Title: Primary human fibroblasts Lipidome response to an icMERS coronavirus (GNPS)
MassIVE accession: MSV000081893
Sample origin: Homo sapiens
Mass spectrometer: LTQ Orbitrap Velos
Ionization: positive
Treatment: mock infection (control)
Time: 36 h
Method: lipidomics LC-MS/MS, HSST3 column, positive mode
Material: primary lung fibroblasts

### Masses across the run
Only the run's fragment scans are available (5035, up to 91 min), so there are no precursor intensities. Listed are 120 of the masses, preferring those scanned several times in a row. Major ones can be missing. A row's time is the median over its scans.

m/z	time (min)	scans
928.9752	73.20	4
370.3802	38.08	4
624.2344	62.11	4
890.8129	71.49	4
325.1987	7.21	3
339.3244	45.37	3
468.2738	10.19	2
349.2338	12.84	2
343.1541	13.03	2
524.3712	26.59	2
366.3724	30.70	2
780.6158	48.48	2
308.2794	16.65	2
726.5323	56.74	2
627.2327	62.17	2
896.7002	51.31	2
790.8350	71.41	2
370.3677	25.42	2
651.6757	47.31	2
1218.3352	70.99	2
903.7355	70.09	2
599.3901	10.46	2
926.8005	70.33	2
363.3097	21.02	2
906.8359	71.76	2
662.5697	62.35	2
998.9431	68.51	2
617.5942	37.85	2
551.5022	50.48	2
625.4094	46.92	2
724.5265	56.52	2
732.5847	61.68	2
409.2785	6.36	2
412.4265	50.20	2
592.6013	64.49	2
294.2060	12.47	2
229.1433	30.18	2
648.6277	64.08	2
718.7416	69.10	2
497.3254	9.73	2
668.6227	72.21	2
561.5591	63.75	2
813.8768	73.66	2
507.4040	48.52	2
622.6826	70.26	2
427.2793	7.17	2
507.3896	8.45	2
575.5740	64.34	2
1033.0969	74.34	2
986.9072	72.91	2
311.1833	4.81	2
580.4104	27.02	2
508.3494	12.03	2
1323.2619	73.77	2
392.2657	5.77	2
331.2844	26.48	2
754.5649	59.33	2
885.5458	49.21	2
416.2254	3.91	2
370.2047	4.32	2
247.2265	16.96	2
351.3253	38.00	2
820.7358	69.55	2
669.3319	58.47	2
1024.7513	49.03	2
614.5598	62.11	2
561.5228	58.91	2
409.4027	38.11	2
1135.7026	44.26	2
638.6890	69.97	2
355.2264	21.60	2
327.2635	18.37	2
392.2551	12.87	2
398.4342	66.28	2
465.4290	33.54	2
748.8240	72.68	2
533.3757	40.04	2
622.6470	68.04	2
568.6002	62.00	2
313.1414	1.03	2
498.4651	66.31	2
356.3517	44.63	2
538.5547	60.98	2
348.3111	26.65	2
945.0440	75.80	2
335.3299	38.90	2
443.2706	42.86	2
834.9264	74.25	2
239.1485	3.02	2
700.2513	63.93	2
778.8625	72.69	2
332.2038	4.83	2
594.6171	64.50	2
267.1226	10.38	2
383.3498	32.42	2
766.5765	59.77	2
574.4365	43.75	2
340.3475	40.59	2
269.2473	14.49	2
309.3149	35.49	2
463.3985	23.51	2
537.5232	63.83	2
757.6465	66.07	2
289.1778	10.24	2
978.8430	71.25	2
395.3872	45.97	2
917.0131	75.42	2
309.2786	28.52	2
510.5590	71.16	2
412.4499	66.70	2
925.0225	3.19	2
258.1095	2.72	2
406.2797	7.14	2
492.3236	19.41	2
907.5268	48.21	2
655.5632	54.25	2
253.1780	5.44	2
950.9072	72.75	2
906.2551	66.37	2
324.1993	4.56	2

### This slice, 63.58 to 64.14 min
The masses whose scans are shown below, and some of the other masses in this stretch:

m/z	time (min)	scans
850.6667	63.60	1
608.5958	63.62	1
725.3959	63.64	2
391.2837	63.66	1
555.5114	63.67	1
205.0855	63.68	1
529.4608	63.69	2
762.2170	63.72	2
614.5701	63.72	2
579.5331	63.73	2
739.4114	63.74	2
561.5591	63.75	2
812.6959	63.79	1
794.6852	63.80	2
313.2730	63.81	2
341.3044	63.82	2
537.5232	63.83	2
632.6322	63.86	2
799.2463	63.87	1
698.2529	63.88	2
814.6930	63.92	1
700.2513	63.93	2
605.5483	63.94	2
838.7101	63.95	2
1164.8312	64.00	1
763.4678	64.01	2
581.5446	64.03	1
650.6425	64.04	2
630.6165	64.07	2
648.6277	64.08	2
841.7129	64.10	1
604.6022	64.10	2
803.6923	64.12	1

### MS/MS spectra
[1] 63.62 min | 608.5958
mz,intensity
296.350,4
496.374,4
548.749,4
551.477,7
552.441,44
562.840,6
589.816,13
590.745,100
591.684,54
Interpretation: Tentative composition C39H78NO3+.

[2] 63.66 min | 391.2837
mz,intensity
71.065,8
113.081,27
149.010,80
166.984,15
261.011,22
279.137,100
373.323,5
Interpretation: Tentative composition C24H39O4+. This scan alone may not settle the call. Some main peaks are unassigned, so the spectrum may be mixed.

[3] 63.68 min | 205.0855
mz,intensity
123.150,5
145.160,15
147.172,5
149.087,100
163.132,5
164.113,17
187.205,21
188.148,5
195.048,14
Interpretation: The ion is C12H13O3+. This scan alone may not settle the call. Some main peaks are unassigned, so the spectrum may be mixed.

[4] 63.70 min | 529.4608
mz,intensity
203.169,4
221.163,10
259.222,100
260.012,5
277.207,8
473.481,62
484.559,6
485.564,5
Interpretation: The ion is C35H61O3+. This scan alone may not settle the call. Some main peaks are unassigned, so the spectrum may be mixed.

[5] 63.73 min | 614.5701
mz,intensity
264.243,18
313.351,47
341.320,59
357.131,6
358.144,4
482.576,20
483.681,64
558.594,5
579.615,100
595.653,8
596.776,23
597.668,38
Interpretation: Tentative composition C37H76NO5+. Some main peaks are unassigned, so the spectrum may be mixed.

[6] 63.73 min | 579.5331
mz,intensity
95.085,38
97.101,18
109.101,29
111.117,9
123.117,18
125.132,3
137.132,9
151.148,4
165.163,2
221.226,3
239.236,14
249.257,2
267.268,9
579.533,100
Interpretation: Tentative composition C37H71O4+.
Annotated peaks:
579.533 precursor
267.268 C18H35O+
249.257 C18H33+
239.236 C16H31O+
221.226 C16H29+
165.163 C12H21+
151.148 C11H19+
137.132 C10H17+
125.132 C9H17+
123.117 C9H15+
111.117 C8H15+
109.101 C8H13+
97.101 C7H13+
95.085 C7H11+

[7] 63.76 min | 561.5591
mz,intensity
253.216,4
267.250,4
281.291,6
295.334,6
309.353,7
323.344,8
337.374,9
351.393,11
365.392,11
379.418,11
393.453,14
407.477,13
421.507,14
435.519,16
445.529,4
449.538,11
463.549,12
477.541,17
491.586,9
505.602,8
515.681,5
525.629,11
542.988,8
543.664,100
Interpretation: Tentative composition C38H73O2+. This scan alone may not settle the call. Some main peaks are unassigned, so the spectrum may be mixed.

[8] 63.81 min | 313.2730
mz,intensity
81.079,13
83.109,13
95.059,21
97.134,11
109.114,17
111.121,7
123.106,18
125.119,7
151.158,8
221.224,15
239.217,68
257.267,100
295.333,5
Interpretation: Tentative composition C19H37O3+.

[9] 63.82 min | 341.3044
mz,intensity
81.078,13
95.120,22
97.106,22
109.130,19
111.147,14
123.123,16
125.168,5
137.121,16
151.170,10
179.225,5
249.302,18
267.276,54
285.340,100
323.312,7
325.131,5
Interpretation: The ion is C21H41O3+. This scan alone may not settle the call.

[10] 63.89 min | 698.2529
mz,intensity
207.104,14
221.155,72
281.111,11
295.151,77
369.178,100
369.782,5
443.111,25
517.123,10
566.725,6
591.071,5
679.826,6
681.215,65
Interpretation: Likely siloxane background ion. This scan alone may not settle the call.

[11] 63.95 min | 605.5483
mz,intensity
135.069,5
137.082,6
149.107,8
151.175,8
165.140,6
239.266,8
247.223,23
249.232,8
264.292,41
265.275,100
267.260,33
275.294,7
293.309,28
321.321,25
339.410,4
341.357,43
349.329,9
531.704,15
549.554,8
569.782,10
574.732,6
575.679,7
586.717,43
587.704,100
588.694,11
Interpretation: The ion is C39H73O4+. This scan alone may not settle the call.

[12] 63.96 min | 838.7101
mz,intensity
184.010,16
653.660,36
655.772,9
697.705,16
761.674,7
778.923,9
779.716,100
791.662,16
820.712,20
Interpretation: A weak lead: HexCer 44:2;O2, C50H95NO8, [M+H]+.
Annotated peaks:
791.662 C48H89NO7+•
779.716 C49H95O6+
697.705 C45H93O4+
653.660 C46H85O+
184.010 C3H6NO8+

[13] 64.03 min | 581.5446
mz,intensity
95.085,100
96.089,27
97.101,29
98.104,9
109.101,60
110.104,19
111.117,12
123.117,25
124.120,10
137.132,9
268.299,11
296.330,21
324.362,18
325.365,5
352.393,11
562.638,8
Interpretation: Small ions: 137.132 C10H17+, 123.117 C9H15+, 111.117 C8H15+, 109.101 C8H13+, 97.101 C7H13+, 95.085 C7H11+. Formula: undetermined. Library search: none.

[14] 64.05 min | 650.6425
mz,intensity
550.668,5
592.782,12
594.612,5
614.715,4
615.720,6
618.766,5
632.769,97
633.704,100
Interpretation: The ion is C42H84NO3+. This scan alone may not settle the call. Some main peaks are unassigned, so the spectrum may be mixed.

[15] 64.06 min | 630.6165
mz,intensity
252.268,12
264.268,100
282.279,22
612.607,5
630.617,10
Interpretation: The ion is C42H80NO2+. Class: Sphingolipids.
Annotated peaks:
630.617 precursor
612.607 C42H78NO+
282.279 C18H36NO+
264.268 C18H34N+
252.268 C17H34N+

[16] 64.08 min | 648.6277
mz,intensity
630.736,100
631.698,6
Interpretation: Tentative composition C42H82NO3+. Some main peaks are unassigned, so the spectrum may be mixed.

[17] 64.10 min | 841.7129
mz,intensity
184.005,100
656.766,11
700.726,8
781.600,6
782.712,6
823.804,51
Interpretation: The ion is C49H98N2O6P+. This scan alone may not settle the call.

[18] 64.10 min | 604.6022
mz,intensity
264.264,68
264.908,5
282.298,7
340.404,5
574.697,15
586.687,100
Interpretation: The ion is C40H78NO2+. This scan alone may not settle the call. Some main peaks are unassigned, so the spectrum may be mixed.

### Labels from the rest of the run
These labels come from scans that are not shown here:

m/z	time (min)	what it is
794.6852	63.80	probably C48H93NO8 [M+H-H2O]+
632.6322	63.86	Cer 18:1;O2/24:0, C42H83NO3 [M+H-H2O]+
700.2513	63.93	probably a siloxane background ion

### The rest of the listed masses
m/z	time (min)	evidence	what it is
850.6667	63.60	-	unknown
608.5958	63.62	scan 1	tentatively C39H78NO3+
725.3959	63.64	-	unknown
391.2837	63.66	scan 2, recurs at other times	tentatively C24H39O4+ (the spectrum may be mixed) (perhaps background, or a peak's tail)
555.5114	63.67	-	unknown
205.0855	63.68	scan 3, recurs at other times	probably C12H13O3+ (the spectrum may be mixed) (perhaps background, or a peak's tail)
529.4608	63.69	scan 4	probably C35H61O3+ (the spectrum may be mixed)
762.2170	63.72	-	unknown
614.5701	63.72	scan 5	tentatively C37H76NO5+ (the spectrum may be mixed)
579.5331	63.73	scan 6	tentatively C37H71O4+
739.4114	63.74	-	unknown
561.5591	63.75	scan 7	tentatively C38H73O2+ (the spectrum may be mixed)
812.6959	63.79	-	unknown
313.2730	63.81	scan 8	tentatively C19H37O3+
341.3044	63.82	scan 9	probably C21H41O3+
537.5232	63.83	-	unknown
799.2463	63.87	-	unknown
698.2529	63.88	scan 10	probably a siloxane background ion
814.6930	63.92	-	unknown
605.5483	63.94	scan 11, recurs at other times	probably C39H73O4+ (perhaps background, or a peak's tail)
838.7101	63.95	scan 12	tentatively HexCer 44:2;O2, C50H95NO8 [M+H]+
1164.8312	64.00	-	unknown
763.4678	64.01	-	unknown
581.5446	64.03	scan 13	unknown
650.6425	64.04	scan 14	probably C42H84NO3+ (the spectrum may be mixed)
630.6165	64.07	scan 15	C42H80NO2+
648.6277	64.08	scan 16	tentatively C42H82NO3+ (the spectrum may be mixed)
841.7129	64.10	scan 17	probably C49H98N2O6P+
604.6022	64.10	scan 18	probably C40H78NO2+ (the spectrum may be mixed)
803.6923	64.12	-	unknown